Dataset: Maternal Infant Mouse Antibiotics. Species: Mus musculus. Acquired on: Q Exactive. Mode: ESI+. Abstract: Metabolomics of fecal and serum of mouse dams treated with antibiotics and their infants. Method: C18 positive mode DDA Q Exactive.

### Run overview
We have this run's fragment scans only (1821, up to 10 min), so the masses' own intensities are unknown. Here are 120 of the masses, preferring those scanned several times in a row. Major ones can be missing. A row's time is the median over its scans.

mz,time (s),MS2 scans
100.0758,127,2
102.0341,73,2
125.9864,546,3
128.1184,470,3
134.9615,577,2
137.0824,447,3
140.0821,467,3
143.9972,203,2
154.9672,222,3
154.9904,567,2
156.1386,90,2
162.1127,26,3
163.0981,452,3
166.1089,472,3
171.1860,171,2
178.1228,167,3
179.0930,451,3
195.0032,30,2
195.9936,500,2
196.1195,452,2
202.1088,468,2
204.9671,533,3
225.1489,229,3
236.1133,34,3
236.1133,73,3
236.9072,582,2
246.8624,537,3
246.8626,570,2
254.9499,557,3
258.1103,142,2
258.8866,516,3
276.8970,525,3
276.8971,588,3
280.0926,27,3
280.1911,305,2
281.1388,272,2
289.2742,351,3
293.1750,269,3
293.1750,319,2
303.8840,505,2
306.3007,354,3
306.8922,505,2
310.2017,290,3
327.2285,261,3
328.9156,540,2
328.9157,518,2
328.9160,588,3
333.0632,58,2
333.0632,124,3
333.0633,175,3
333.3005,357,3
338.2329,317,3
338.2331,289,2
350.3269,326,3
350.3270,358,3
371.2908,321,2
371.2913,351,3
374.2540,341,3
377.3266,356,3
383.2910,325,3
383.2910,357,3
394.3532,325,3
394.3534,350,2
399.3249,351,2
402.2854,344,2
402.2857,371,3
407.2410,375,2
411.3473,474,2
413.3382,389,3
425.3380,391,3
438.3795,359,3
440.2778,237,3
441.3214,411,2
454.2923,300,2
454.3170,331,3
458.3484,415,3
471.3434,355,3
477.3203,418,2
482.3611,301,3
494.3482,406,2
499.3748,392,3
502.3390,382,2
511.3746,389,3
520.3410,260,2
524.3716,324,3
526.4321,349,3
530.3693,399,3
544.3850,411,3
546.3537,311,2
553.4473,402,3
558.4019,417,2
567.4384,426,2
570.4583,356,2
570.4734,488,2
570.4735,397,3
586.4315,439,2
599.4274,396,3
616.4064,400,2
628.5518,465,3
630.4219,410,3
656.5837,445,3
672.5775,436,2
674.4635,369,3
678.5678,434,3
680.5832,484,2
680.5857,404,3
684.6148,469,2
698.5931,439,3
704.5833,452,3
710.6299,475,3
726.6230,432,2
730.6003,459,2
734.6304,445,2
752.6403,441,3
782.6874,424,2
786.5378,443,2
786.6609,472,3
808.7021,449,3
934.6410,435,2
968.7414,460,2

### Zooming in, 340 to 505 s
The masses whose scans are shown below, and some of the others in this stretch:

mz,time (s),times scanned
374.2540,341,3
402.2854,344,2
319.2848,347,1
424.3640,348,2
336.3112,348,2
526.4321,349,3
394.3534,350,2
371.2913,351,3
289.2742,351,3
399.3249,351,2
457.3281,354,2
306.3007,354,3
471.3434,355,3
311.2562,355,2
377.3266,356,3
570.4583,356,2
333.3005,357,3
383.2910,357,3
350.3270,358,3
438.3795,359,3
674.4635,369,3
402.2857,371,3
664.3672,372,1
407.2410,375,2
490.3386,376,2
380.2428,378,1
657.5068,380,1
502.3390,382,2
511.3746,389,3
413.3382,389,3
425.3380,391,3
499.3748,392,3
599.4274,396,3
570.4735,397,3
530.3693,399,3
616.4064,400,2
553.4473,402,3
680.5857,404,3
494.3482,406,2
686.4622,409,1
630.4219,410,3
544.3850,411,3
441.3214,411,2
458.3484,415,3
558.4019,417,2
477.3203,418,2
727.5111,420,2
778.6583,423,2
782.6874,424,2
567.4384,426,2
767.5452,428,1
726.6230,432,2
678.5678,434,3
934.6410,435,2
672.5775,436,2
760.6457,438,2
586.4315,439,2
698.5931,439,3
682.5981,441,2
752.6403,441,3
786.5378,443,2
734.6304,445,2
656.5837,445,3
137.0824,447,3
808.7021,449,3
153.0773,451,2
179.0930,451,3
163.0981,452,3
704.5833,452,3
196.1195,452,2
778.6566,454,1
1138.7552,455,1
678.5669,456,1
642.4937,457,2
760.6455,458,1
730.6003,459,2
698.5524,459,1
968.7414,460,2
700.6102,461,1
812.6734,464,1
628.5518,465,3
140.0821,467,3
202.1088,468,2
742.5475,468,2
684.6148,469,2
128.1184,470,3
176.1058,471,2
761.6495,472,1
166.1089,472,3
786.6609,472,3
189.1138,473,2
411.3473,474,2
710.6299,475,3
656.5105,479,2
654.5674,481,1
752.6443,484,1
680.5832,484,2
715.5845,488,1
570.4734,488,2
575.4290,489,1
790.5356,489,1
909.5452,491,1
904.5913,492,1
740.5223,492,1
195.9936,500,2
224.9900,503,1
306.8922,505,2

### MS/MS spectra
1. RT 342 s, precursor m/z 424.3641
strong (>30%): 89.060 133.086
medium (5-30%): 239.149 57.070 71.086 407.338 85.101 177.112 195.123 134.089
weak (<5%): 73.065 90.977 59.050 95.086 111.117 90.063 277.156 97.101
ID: [M+NH4]+ of C22H46O6; a weak lead is Laureth-5, CCCCCCCCCCCCOCCOCCOCCOCCOCCO or something close to it. Estimated probability 0.68. Class: Organooxygen compounds.
Annotated peaks: m/z 57.070 C4H9+; m/z 71.086 C5H11+; m/z 73.065 C4H9O+; m/z 85.101 C6H13+; m/z 195.123 C8H19O5+; m/z 239.149 C10H23O6+ (loss of C12H27N); m/z 407.338 C22H47O6+ (loss of NH3)

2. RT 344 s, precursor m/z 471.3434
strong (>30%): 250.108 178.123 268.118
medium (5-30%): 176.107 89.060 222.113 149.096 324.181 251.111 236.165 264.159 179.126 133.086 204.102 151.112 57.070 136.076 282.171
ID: Tentative composition C25H47N2O6+. Estimated probability 0.50.
Annotated peaks: m/z 57.070 C4H9+; m/z 136.076 C8H10NO+; m/z 149.096 C10H13O+; m/z 151.112 C10H15O+; m/z 176.107 C11H14NO+; m/z 178.123 C11H16NO+; m/z 204.102 C12H14NO2+; m/z 222.113 C12H16NO3+; m/z 236.165 C14H22NO2+; m/z 250.108 C13H16NO4+; m/z 282.171 C15H24NO4+ (loss of C10H23NO2)

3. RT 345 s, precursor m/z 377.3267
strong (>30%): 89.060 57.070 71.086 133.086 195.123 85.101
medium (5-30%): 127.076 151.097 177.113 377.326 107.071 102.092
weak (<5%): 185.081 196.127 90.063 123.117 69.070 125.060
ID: [M+H]+ of C21H44O5; a weak lead is 2-[2-[2-(2-tridecoxyethoxy)ethoxy]ethoxy]ethanol, CCCCCCCCCCCCCOCCOCCOCCOCCO or something close to it. Estimated probability 0.57. Class: Organooxygen compounds.
Annotated peaks: m/z 57.070 C4H9+; m/z 71.086 C5H11+; m/z 85.101 C6H13+; m/z 107.071 C4H11O3+; m/z 127.076 C7H11O2+; m/z 151.097 C6H15O4+; m/z 195.123 C8H19O5+ (loss of C13H26); m/z 377.326 C21H45O5+ precursor

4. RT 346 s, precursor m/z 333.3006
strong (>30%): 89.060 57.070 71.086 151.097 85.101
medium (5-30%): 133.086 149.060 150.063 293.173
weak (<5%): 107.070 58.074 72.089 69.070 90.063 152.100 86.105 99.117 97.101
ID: [M+H]+ of C19H40O4; a weak lead is 2-[2-(2-tridecoxyethoxy)ethoxy]ethanol, CCCCCCCCCCCCCOCCOCCOCCO or something close to it. Estimated probability 0.65. Class: Organooxygen compounds.
Annotated peaks: m/z 57.070 C4H9+; m/z 71.086 C5H11+; m/z 85.101 C6H13+; m/z 151.097 C6H15O4+ (loss of C13H26)

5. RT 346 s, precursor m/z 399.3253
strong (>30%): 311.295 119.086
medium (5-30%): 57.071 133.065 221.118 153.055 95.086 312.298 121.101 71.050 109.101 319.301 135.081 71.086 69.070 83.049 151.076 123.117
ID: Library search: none. Formula candidates: C27H43O2+, score 0.38. Small ions: 153.055 C8H9O3+, 151.076 C9H11O2+, 135.081 C9H11O+, 123.117 C9H15+, 121.101 C9H13+, 119.086 C9H11+, 109.101 C8H13+, 95.086 C7H11+, 83.049 C5H7O+, 71.086 C5H11+, 71.050 C4H7O+, 69.070 C5H9+, 57.071 C4H9+.

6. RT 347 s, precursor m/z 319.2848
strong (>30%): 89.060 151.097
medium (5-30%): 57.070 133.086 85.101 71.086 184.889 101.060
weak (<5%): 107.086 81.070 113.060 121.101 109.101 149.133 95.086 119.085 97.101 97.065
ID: Putatively Triethylene Glycol Monododecyl Ether (C18H38O4, [M+H]+): CCCCCCCCCCCCOCCOCCOCCO Chain isomers are possible.
Annotated peaks: m/z 57.070 C4H9+; m/z 71.086 C5H11+; m/z 85.101 C6H13+; m/z 97.101 C7H13+; m/z 151.097 C6H15O4+ (loss of C12H24)

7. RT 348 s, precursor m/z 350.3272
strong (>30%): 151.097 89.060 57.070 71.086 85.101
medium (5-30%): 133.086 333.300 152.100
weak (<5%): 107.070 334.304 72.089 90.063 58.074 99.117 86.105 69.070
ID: Comes out with scan 4, and the two masses fit one molecule, C19H40O4, as [M+H]+ there and [M+NH4]+ here. [M+NH4]+ of C19H40O4; a weak lead is 2-[2-(2-tridecoxyethoxy)ethoxy]ethanol, CCCCCCCCCCCCCOCCOCCOCCO or something close to it. Estimated probability 0.59. Class: Organooxygen compounds.
Annotated peaks: m/z 57.070 C4H9+; m/z 71.086 C5H11+; m/z 85.101 C6H13+; m/z 107.070 C4H11O3+; m/z 151.097 C6H15O4+ (loss of C13H29N); m/z 333.300 C19H41O4+ (loss of NH3)

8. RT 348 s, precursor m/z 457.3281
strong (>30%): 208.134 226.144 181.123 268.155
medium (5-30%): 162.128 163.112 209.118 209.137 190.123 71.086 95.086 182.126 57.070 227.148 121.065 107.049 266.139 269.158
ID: Tentative composition C24H45N2O6+. Estimated probability 0.62.
Annotated peaks: m/z 57.070 C4H9+; m/z 71.086 C5H11+; m/z 95.086 C7H11+; m/z 107.049 C7H7O+; m/z 121.065 C8H9O+; m/z 162.128 C11H16N+; m/z 163.112 C11H15O+; m/z 181.123 C11H17O2+; m/z 190.123 C12H16NO+; m/z 208.134 C12H18NO2+; m/z 209.118 C12H17O3+; m/z 226.144 C12H20NO3+; m/z 268.155 C14H22NO4+ (loss of C10H23NO2)

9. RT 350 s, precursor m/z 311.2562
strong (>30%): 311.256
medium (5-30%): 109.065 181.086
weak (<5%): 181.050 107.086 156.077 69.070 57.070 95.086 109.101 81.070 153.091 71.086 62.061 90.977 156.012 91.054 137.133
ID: Composition C17H36NaO3+; not identified further. Another ion of the same compound would help confirm this.

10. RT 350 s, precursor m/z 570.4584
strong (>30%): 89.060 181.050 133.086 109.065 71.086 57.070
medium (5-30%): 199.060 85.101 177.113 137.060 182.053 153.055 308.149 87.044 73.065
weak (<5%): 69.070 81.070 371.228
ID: Ion C29H64NO9+, likely [M+NH4]+ of C29H60O9; structure open. Estimated probability 0.98. Class: Organooxygen compounds.
Annotated peaks: m/z 57.070 C4H9+; m/z 69.070 C5H9+; m/z 71.086 C5H11+; m/z 73.065 C4H9O+; m/z 81.070 C6H9+; m/z 85.101 C6H13+; m/z 87.044 C4H7O2+; m/z 89.060 C4H9O2+; m/z 109.065 C7H9O+; m/z 133.086 C6H13O3+; m/z 137.060 C8H9O2+; m/z 153.055 C8H9O3+; m/z 177.113 C8H17O4+; m/z 181.050 C9H9O4+; m/z 199.060 C9H11O5+; m/z 371.228 C16H35O9+ (loss of C13H29N)

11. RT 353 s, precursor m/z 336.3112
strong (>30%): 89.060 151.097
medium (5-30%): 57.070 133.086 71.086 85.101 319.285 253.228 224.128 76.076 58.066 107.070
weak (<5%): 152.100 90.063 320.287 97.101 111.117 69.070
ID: Appears at about the same time as scan 6, and the two masses fit one molecule, C18H38O4, as [M+H]+ there and [M+NH4]+ here. Likely Triethylene Glycol Monododecyl Ether, CCCCCCCCCCCCOCCOCCOCCO or a close isomer (C18H38O4, [M+NH4]+). Estimated probability 0.78. Class: Organooxygen compounds.
Annotated peaks: m/z 57.070 C4H9+; m/z 71.086 C5H11+; m/z 85.101 C6H13+; m/z 107.070 C4H11O3+; m/z 151.097 C6H15O4+ (loss of C12H27N); m/z 319.285 C18H39O4+ (loss of NH3)

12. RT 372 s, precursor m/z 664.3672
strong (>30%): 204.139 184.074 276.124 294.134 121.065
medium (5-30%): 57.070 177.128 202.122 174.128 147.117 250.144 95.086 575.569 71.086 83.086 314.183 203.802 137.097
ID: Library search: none. Formula candidates: C28H59NO14P+, score 0.29; C33H55NNaO11+, score 0.11. Small ions: 174.128 C12H16N+, 147.117 C11H15+, 137.097 C9H13O+, 121.065 C8H9O+, 95.086 C7H11+, 83.086 C6H11+, 71.086 C5H11+, 57.070 C4H9+.

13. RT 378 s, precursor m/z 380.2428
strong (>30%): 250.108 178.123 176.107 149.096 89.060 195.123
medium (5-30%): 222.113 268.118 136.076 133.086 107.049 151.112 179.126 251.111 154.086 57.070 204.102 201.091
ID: Ion C21H34NO5+, likely [M+H]+ of C21H33NO5; structure open. Estimated probability 0.83.
Annotated peaks: m/z 57.070 C4H9+; m/z 107.049 C7H7O+; m/z 136.076 C8H10NO+; m/z 149.096 C10H13O+; m/z 151.112 C10H15O+; m/z 154.086 C8H12NO2+; m/z 176.107 C11H14NO+; m/z 178.123 C11H16NO+; m/z 195.123 C8H19O5+ (loss of C13H15N); m/z 201.091 C13H13O2+; m/z 204.102 C12H14NO2+ (loss of C9H20O3); m/z 222.113 C12H16NO3+ (loss of C9H18O2); m/z 250.108 C13H16NO4+ (loss of C8H18O); m/z 268.118 C13H18NO5+ (loss of C8H16)

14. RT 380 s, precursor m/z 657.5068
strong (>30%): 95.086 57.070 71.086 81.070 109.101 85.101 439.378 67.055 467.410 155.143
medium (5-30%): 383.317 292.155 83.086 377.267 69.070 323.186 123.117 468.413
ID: Tentative composition C39H70NaO6+. Estimated probability 0.60.
Annotated peaks: m/z 57.070 C4H9+; m/z 67.055 C5H7+; m/z 69.070 C5H9+; m/z 71.086 C5H11+; m/z 81.070 C6H9+; m/z 83.086 C6H11+; m/z 85.101 C6H13+; m/z 95.086 C7H11+; m/z 109.101 C8H13+; m/z 123.117 C9H15+; m/z 155.143 C10H19O+; m/z 323.186 C18H27O5+; m/z 377.267 C21H38NaO4+; m/z 383.317 C23H43O4+; m/z 439.378 C27H51O4+; m/z 467.410 C29H55O4+ (loss of C10H15NaO2)

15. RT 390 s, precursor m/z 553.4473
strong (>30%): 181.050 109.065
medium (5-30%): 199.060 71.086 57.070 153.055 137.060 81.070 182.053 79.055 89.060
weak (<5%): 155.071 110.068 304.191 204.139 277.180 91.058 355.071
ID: Ion C33H61O6+, likely [M+H]+ of C33H60O6; structure open. Estimated probability 0.71.
Ranked candidates for C33H60O6 [M+H]+: tris(2-ethylhexyl) cyclohexane-1,2,4-tricarboxylate, CCCCC(CC)COC(=O)C1CCC(C(=O)OCC(CC)CCCC)C(C(=O)OCC(CC)CCCC)C1, p=0.07; trioctyl cyclohexane-1,2,4-tricarboxylate, CCCCCCCCOC(=O)C1CCC(C(=O)OCCCCCCCC)C(C(=O)OCCCCCCCC)C1, p=0.04; tris(2-ethylhexyl) cyclohexane-1,2,3-tricarboxylate, CCCCC(CC)COC(=O)C1CCCC(C(=O)OCC(CC)CCCC)C1C(=O)OCC(CC)CCCC, p=0.04; tris(6-methylheptyl) cyclohexane-1,3,5-tricarboxylate, CC(C)CCCCCOC(=O)C1CC(C(=O)OCCCCCC(C)C)CC(C(=O)OCCCCCC(C)C)C1, p=0.04; something else, p=0.81
Annotated peaks: m/z 57.070 C4H9+; m/z 71.086 C5H11+; m/z 79.055 C6H7+; m/z 81.070 C6H9+; m/z 109.065 C7H9O+; m/z 137.060 C8H9O2+; m/z 153.055 C8H9O3+; m/z 155.071 C8H11O3+; m/z 181.050 C9H9O4+; m/z 199.060 C9H11O5+

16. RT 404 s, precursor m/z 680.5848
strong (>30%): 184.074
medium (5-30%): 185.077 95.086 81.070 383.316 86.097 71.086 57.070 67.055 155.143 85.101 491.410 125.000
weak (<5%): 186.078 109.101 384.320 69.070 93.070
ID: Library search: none. No confident formula. Small ions: 155.143 C10H19O+, 95.086 C7H11+, 86.097 C5H12N+, 85.101 C6H13+, 81.070 C6H9+, 71.086 C5H11+, 67.055 C5H7+, 57.070 C4H9+.

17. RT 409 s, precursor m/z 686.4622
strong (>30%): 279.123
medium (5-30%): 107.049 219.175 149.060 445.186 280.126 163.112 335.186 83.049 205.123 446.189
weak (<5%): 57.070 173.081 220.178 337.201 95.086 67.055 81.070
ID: Ion C40H64NO8+, likely [M+NH4]+ of C40H60O8; structure open. Estimated probability 0.83. Class: Benzene and substituted derivatives.
Ranked candidates for C40H60O8 [M+NH4]+: CC(C)(C)c1cc(CCC(=O)OCC2(COC(=O)CCc3cc(C(C)(C)C)c(O)c(C(C)(C)C)c3)COCOC2)cc(C(C)(C)C)c1O (in silico), p=0.14; CC(COC=O)(COC(=O)CCc1cc(C(C)(C)C)c(O)c(C(C)(C)C)c1)COC(=O)CCc1cc(C(C)(C)C)c(O)c(C(C)(C)C)c1, p=0.05; something else, p=0.81
Annotated peaks: m/z 57.070 C4H9+; m/z 83.049 C5H7O+; m/z 107.049 C7H7O+; m/z 149.060 C9H9O2+; m/z 163.112 C11H15O+; m/z 173.081 C8H13O4+; m/z 205.123 C13H17O2+; m/z 219.175 C15H23O+; m/z 279.123 C15H19O5+; m/z 335.186 C19H27O5+; m/z 445.186 C24H29O8+

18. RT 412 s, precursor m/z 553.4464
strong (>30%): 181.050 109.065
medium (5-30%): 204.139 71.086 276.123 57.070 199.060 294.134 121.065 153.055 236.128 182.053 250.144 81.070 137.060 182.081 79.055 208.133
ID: Tentative composition C33H61O6+. Estimated probability 0.73.
Ranked candidates for C33H60O6 [M+H]+: tris(2-ethylhexyl) cyclohexane-1,2,4-tricarboxylate, CCCCC(CC)COC(=O)C1CCC(C(=O)OCC(CC)CCCC)C(C(=O)OCC(CC)CCCC)C1, p=0.07; trioctyl cyclohexane-1,2,4-tricarboxylate, CCCCCCCCOC(=O)C1CCC(C(=O)OCCCCCCCC)C(C(=O)OCCCCCCCC)C1, p=0.04; tris(2-ethylhexyl) cyclohexane-1,2,3-tricarboxylate, CCCCC(CC)COC(=O)C1CCCC(C(=O)OCC(CC)CCCC)C1C(=O)OCC(CC)CCCC, p=0.04; tris(6-methylheptyl) cyclohexane-1,3,5-tricarboxylate, CC(C)CCCCCOC(=O)C1CC(C(=O)OCCCCCC(C)C)CC(C(=O)OCCCCCC(C)C)C1, p=0.04; something else, p=0.81
Annotated peaks: m/z 57.070 C4H9+; m/z 71.086 C5H11+; m/z 79.055 C6H7+; m/z 81.070 C6H9+; m/z 109.065 C7H9O+; m/z 121.065 C8H9O+; m/z 137.060 C8H9O2+; m/z 153.055 C8H9O3+; m/z 181.050 C9H9O4+; m/z 199.060 C9H11O5+

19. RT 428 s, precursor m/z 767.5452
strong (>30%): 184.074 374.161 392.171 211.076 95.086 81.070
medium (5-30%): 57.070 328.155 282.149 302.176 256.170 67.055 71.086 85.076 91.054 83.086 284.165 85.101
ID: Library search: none. No confident formula. Small ions: 95.086 C7H11+, 91.054 C7H7+, 85.101 C6H13+, 85.076 C4H9N2+, 83.086 C6H11+, 81.070 C6H9+, 71.086 C5H11+, 67.055 C5H7+, 57.070 C4H9+.

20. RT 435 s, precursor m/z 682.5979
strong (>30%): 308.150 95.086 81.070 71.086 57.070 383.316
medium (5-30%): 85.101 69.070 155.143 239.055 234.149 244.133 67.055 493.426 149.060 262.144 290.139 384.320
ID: Composition C41H80NO6+; not identified further. Estimated probability 0.96. Class: Glycerolipids.
Annotated peaks: m/z 57.070 C4H9+; m/z 67.055 C5H7+; m/z 69.070 C5H9+; m/z 71.086 C5H11+; m/z 81.070 C6H9+; m/z 85.101 C6H13+; m/z 95.086 C7H11+; m/z 149.060 C9H9O2+; m/z 155.143 C10H19O+; m/z 234.149 C14H20NO2+; m/z 244.133 C15H18NO2+; m/z 262.144 C15H20NO3+; m/z 383.316 C23H43O4+; m/z 493.426 C31H57O4+ (loss of C10H23NO2)

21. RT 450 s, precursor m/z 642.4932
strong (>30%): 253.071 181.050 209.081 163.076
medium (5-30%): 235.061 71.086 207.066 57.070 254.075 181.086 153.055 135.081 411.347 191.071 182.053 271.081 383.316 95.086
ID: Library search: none. No confident formula. Small ions: 153.055 C8H9O3+, 135.081 C9H11O+, 95.086 C7H11+, 71.086 C5H11+, 57.070 C4H9+.

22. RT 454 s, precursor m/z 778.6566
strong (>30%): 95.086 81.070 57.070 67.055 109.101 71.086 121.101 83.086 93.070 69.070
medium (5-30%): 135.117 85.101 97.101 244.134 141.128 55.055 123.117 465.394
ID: Tentative composition C47H88NO7+. Estimated probability 0.52.
Annotated peaks: m/z 55.055 C4H7+; m/z 57.070 C4H9+; m/z 67.055 C5H7+; m/z 69.070 C5H9+; m/z 71.086 C5H11+; m/z 81.070 C6H9+; m/z 83.086 C6H11+; m/z 85.101 C6H13+; m/z 93.070 C7H9+; m/z 95.086 C7H11+; m/z 97.101 C7H13+; m/z 109.101 C8H13+; m/z 121.101 C9H13+; m/z 123.117 C9H15+; m/z 135.117 C10H15+; m/z 141.128 C9H17O+; m/z 244.134 C15H18NO2+; m/z 465.394 C29H53O4+

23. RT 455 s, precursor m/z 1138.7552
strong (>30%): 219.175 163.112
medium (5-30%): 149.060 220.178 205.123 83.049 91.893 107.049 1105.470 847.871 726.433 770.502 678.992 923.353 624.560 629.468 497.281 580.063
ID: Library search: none. No confident formula. Small ions: 163.112 C11H15O+, 107.049 C7H7O+, 83.049 C5H7O+.

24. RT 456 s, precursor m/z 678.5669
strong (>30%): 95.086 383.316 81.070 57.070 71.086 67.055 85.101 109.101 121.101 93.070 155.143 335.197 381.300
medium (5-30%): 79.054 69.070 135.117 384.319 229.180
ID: Tentative composition C39H77NNaO6+. Another ion of the same compound would help confirm this. Estimated probability 0.89.
Annotated peaks: m/z 57.070 C4H9+; m/z 67.055 C5H7+; m/z 69.070 C5H9+; m/z 71.086 C5H11+; m/z 79.054 C6H7+; m/z 81.070 C6H9+; m/z 85.101 C6H13+; m/z 93.070 C7H9+; m/z 95.086 C7H11+; m/z 109.101 C8H13+; m/z 121.101 C9H13+; m/z 135.117 C10H15+; m/z 155.143 C10H19O+; m/z 229.180 C13H25O3+; m/z 381.300 C23H41O4+; m/z 383.316 C23H43O4+

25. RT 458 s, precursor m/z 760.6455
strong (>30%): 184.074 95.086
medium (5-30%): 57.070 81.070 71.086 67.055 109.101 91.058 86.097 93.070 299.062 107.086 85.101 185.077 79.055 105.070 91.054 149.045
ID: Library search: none. No confident formula. Small ions: 109.101 C8H13+, 107.086 C8H11+, 105.070 C8H9+, 95.086 C7H11+, 93.070 C7H9+, 91.054 C7H7+, 86.097 C5H12N+, 85.101 C6H13+, 81.070 C6H9+, 79.055 C6H7+, 71.086 C5H11+, 67.055 C5H7+, 57.070 C4H9+.

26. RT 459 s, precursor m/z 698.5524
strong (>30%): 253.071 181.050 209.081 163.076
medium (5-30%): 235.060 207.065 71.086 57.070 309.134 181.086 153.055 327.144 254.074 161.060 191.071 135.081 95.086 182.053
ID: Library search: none. No confident formula. Small ions: 153.055 C8H9O3+, 135.081 C9H11O+, 95.086 C7H11+, 71.086 C5H11+, 57.070 C4H9+.

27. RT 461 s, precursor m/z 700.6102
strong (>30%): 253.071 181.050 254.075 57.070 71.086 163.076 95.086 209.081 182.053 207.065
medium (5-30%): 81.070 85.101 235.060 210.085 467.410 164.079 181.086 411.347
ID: Tentative composition C41H82NO7+. This scan alone may not settle the call. Estimated probability 0.71.
Annotated peaks: m/z 57.070 C4H9+; m/z 71.086 C5H11+; m/z 81.070 C6H9+; m/z 85.101 C6H13+; m/z 95.086 C7H11+; m/z 163.076 C10H11O2+; m/z 181.050 C9H9O4+; m/z 181.086 C10H13O3+; m/z 207.065 C11H11O4+; m/z 209.081 C11H13O4+; m/z 411.347 C25H47O4+; m/z 467.410 C29H55O4+

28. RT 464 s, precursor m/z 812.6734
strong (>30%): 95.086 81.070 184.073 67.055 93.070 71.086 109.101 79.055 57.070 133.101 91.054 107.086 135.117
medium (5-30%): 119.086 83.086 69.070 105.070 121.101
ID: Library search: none. No confident formula. Small ions: 135.117 C10H15+, 133.101 C10H13+, 121.101 C9H13+, 119.086 C9H11+, 109.101 C8H13+, 107.086 C8H11+, 105.070 C8H9+, 95.086 C7H11+, 93.070 C7H9+, 91.054 C7H7+, 83.086 C6H11+, 81.070 C6H9+, 79.055 C6H7+, 71.086 C5H11+, 69.070 C5H9+, 67.055 C5H7+, 57.070 C4H9+.

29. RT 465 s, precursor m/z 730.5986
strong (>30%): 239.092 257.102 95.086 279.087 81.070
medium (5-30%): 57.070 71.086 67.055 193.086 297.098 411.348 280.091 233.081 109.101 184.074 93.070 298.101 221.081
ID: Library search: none. No confident formula. Small ions: 109.101 C8H13+, 95.086 C7H11+, 93.070 C7H9+, 81.070 C6H9+, 71.086 C5H11+, 67.055 C5H7+, 57.070 C4H9+.

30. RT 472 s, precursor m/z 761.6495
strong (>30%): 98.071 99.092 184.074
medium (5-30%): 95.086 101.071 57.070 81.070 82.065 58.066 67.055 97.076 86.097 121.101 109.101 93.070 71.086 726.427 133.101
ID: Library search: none. No confident formula. Small ions: 133.101 C10H13+, 121.101 C9H13+, 109.101 C8H13+, 101.071 C4H9N2O+, 99.092 C5H11N2+, 98.071 C4H8N3+, 97.076 C5H9N2+, 95.086 C7H11+, 93.070 C7H9+, 86.097 C5H12N+, 82.065 C5H8N+, 81.070 C6H9+, 71.086 C5H11+, 67.055 C5H7+, 58.066 C3H8N+, 57.070 C4H9+.

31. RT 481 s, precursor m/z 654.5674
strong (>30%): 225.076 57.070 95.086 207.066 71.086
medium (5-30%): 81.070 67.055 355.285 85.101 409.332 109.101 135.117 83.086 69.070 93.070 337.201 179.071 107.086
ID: Tentative composition C39H76NO6+.
Annotated peaks: m/z 57.070 C4H9+; m/z 67.055 C5H7+; m/z 69.070 C5H9+; m/z 71.086 C5H11+; m/z 81.070 C6H9+; m/z 83.086 C6H11+; m/z 85.101 C6H13+; m/z 93.070 C7H9+; m/z 95.086 C7H11+; m/z 107.086 C8H11+; m/z 109.101 C8H13+; m/z 135.117 C10H15+; m/z 179.071 C10H11O3+; m/z 207.066 C11H11O4+; m/z 225.076 C11H13O5+; m/z 337.201 C19H29O5+; m/z 355.285 C21H39O4+; m/z 409.332 C25H45O4+

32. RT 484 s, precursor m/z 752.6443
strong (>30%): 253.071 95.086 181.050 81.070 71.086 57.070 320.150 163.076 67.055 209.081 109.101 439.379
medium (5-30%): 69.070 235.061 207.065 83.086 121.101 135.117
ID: Tentative composition C45H86NO7+. Estimated probability 0.59.
Annotated peaks: m/z 57.070 C4H9+; m/z 67.055 C5H7+; m/z 69.070 C5H9+; m/z 71.086 C5H11+; m/z 81.070 C6H9+; m/z 83.086 C6H11+; m/z 95.086 C7H11+; m/z 109.101 C8H13+; m/z 121.101 C9H13+; m/z 135.117 C10H15+; m/z 163.076 C10H11O2+; m/z 181.050 C9H9O4+; m/z 207.065 C11H11O4+; m/z 209.081 C11H13O4+; m/z 235.061 C12H11O5+; m/z 253.071 C12H13O6+; m/z 439.379 C27H51O4+

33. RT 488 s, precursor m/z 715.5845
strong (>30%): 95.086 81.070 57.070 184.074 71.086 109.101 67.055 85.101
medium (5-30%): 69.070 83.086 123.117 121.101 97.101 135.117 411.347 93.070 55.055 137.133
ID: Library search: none. Formula candidates: C40H79N2O8+, score 0.66. If C40H79N2O8+: fragment formulas: 411.347 C25H47O4+, 137.133 C10H17+, 135.117 C10H15+, 123.117 C9H15+, 121.101 C9H13+, 109.101 C8H13+, 97.101 C7H13+, 95.086 C7H11+, 93.070 C7H9+, 85.101 C6H13+, 83.086 C6H11+, 81.070 C6H9+, 71.086 C5H11+, 69.070 C5H9+, 67.055 C5H7+, 57.070 C4H9+, 55.055 C4H7+.

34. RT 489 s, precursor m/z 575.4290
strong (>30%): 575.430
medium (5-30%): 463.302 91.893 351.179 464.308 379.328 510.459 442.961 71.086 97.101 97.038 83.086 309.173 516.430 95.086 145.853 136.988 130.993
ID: Tentative composition C33H60NaO6+.

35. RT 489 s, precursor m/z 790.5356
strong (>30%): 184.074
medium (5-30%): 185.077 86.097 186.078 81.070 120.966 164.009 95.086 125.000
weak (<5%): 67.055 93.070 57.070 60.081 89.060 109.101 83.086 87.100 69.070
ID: Tentative composition C45H77NO8P+. Estimated probability 0.86. Class: Glycerophospholipids.
Annotated peaks: m/z 67.055 C5H7+; m/z 81.070 C6H9+; m/z 86.097 C5H12N+; m/z 95.086 C7H11+; m/z 125.000 C2H6O4P+; m/z 184.074 C5H15NO4P+

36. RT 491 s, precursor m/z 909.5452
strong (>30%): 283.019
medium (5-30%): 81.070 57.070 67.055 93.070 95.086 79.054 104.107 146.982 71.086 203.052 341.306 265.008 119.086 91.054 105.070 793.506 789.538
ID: Tentatively the lipid PI 38:4 (C47H83O13P, [M+Na]+). Another ion of the same compound would help confirm this. Estimated probability 0.64.
Annotated peaks: m/z 57.070 C4H9+; m/z 67.055 C5H7+; m/z 71.086 C5H11+; m/z 79.054 C6H7+; m/z 81.070 C6H9+; m/z 91.054 C7H7+; m/z 93.070 C7H9+; m/z 95.086 C7H11+; m/z 105.070 C8H9+; m/z 119.086 C9H11+; m/z 146.982 C2H5NaO4P+; m/z 203.052 C6H12NaO6+; m/z 265.008 C6H11NaO8P+; m/z 283.019 C6H13NaO9P+; m/z 341.306 C21H41O3+

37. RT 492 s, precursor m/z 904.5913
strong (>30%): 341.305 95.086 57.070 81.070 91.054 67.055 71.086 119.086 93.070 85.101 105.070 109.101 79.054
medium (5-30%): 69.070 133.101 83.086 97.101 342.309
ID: Comes out with scan 36, and the two masses fit one molecule, C47H83O13P, as [M+Na]+ there and [M+NH4]+ here. [M+NH4]+ of PI 38:4, C47H83O13P. Estimated probability 0.93.
Annotated peaks: m/z 57.070 C4H9+; m/z 67.055 C5H7+; m/z 69.070 C5H9+; m/z 71.086 C5H11+; m/z 79.054 C6H7+; m/z 81.070 C6H9+; m/z 83.086 C6H11+; m/z 85.101 C6H13+; m/z 91.054 C7H7+; m/z 93.070 C7H9+; m/z 95.086 C7H11+; m/z 97.101 C7H13+; m/z 105.070 C8H9+; m/z 109.101 C8H13+; m/z 119.086 C9H11+; m/z 133.101 C10H13+; m/z 341.305 C21H41O3+

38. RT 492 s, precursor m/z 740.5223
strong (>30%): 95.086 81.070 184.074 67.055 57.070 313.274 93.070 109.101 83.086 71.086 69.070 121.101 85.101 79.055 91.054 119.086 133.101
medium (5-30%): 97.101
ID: Tentative composition C41H75NO8P+. Estimated probability 0.79.
Annotated peaks: m/z 57.070 C4H9+; m/z 67.055 C5H7+; m/z 69.070 C5H9+; m/z 71.086 C5H11+; m/z 79.055 C6H7+; m/z 81.070 C6H9+; m/z 83.086 C6H11+; m/z 85.101 C6H13+; m/z 91.054 C7H7+; m/z 93.070 C7H9+; m/z 95.086 C7H11+; m/z 97.101 C7H13+; m/z 109.101 C8H13+; m/z 119.086 C9H11+; m/z 121.101 C9H13+; m/z 133.101 C10H13+; m/z 184.074 C5H15NO4P+; m/z 313.274 C19H37O3+

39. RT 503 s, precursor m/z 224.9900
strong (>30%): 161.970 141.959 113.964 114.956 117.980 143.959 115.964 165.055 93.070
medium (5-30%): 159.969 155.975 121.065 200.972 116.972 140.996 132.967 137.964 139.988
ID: Likely inorganic or metal-containing ion. Estimated probability 0.80.

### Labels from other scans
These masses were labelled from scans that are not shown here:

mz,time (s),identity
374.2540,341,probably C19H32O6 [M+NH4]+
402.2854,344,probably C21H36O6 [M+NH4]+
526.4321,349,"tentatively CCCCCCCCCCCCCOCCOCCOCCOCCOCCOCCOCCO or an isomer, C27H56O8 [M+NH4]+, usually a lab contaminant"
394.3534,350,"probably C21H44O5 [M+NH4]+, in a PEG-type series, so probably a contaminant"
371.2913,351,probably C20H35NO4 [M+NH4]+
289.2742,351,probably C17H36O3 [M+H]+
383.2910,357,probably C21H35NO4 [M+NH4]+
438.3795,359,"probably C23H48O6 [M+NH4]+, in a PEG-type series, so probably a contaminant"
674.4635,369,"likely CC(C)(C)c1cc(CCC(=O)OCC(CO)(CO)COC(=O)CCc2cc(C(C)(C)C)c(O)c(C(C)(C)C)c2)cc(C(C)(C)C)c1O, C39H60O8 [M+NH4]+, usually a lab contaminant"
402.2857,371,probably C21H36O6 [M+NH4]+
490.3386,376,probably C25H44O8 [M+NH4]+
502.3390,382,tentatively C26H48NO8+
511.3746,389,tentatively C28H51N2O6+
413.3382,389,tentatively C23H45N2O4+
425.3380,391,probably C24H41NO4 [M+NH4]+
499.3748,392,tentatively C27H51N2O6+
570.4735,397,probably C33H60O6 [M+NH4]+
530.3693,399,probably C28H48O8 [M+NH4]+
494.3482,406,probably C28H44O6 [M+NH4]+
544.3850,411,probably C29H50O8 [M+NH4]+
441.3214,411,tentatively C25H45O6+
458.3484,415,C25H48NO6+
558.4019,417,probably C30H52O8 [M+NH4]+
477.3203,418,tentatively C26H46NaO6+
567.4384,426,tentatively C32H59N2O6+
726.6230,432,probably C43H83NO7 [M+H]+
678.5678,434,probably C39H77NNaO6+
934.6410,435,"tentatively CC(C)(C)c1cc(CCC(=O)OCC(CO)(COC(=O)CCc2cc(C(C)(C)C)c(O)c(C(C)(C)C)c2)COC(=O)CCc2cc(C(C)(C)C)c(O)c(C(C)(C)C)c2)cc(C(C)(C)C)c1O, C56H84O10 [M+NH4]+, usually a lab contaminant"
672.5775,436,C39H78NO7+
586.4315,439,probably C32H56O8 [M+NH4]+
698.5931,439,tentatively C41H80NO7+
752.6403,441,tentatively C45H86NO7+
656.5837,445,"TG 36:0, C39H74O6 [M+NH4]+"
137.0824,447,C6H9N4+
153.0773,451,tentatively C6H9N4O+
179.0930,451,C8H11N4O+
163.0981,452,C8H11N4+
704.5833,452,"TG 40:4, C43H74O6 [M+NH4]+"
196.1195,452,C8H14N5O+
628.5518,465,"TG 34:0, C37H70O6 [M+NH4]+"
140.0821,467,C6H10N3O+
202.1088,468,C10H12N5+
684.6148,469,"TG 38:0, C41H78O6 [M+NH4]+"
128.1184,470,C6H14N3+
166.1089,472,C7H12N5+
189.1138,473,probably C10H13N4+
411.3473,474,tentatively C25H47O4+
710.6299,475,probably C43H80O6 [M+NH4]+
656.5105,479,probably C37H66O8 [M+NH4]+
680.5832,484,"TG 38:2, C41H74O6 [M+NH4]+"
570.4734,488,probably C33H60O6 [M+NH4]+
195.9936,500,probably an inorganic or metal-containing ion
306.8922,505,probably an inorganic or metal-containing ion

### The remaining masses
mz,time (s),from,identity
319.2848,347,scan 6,"putatively Triethylene Glycol Monododecyl Ether or an isomer, C18H38O4 [M+H]+, usually a lab contaminant"
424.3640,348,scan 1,"tentatively Laureth-5 or an isomer, C22H46O6 [M+NH4]+, usually a lab contaminant"
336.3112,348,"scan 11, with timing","probably [M+NH4]+ of the molecule that gives 319.2848 (putatively Triethylene Glycol Monododecyl Ether or an isomer), usually a lab contaminant"
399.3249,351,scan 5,not assigned
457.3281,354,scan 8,tentatively C24H45N2O6+
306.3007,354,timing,probably [M+NH4]+ of the molecule that gives 289.2742 (C17H36O3)
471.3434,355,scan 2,tentatively C25H47N2O6+
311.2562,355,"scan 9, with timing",probably [M+Na]+ of the molecule that gives 289.2742 (C17H36O3)
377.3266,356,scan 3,"tentatively 2-[2-[2-(2-tridecoxyethoxy)ethoxy]ethoxy]ethanol or an isomer, C21H44O5 [M+H]+, usually a lab contaminant"
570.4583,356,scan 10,"probably C29H60O9 [M+NH4]+, in a PEG-type series, so probably a contaminant"
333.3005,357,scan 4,"tentatively 2-[2-(2-tridecoxyethoxy)ethoxy]ethanol or an isomer, C19H40O4 [M+H]+, usually a lab contaminant"
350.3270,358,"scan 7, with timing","probably [M+NH4]+ of the molecule that gives 333.3005 (tentatively 2-[2-(2-tridecoxyethoxy)ethoxy]ethanol or an isomer), usually a lab contaminant"
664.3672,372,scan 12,not assigned
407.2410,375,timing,probably [M+Na]+ of the molecule that gives 402.2857 (C21H36O6)
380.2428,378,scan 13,probably C21H33NO5 [M+H]+
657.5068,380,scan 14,tentatively C39H70NaO6+
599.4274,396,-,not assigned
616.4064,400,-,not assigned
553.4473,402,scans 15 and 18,probably C33H60O6 [M+H]+
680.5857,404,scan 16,not assigned
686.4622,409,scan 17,probably C40H60O8 [M+NH4]+
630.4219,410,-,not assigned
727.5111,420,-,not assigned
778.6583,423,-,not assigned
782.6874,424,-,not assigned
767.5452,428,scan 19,not assigned
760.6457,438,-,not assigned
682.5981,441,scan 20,C41H80NO6+
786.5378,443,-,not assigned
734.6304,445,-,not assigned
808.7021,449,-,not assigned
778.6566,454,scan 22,tentatively C47H88NO7+
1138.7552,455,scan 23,not assigned
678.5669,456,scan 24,tentatively C39H77NNaO6+
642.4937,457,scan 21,not assigned
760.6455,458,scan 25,not assigned
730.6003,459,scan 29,not assigned
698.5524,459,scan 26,not assigned
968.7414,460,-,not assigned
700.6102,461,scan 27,tentatively C41H82NO7+
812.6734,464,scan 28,not assigned
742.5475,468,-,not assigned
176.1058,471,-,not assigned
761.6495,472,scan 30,not assigned
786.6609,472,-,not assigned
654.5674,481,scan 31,tentatively C39H76NO6+
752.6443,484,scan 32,tentatively C45H86NO7+
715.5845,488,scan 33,not assigned
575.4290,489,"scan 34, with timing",probably [M+Na]+ of the molecule that gives 570.4734 (C33H60O6)
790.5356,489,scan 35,tentatively C45H77NO8P+
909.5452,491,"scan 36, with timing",probably [M+Na]+ of the molecule that gives 904.5913 (PI 38:4)
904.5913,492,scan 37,"PI 38:4, C47H83O13P [M+NH4]+"
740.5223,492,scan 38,tentatively C41H75NO8P+
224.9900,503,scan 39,probably an inorganic or metal-containing ion

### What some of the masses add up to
- At 347 s, 2 masses probably come from one molecule, putatively Triethylene Glycol Monododecyl Ether or an isomer (C18H38O4), usually a lab contaminant: 319.2848 [M+H]+ and 336.3112 [M+NH4]+.
- At 351 s, 3 masses probably come from one molecule, C17H36O3: 289.2742 [M+H]+, 311.2562 [M+Na]+ and 306.3007 [M+NH4]+.
- At 357 s, 2 masses probably come from one molecule, tentatively 2-[2-(2-tridecoxyethoxy)ethoxy]ethanol or an isomer (C19H40O4), usually a lab contaminant: 333.3005 [M+H]+ and 350.3270 [M+NH4]+.
- At 371 s, 2 masses probably come from one molecule, C21H36O6: 402.2857 [M+NH4]+ and 407.2410 [M+Na]+.
- At 488 s, 2 masses probably come from one molecule, C33H60O6: 570.4734 [M+NH4]+ and 575.4290 [M+Na]+.
- At 492 s, 2 masses probably come from one molecule, PI 38:4 (C47H83O13P): 904.5913 [M+NH4]+ and 909.5452 [M+Na]+.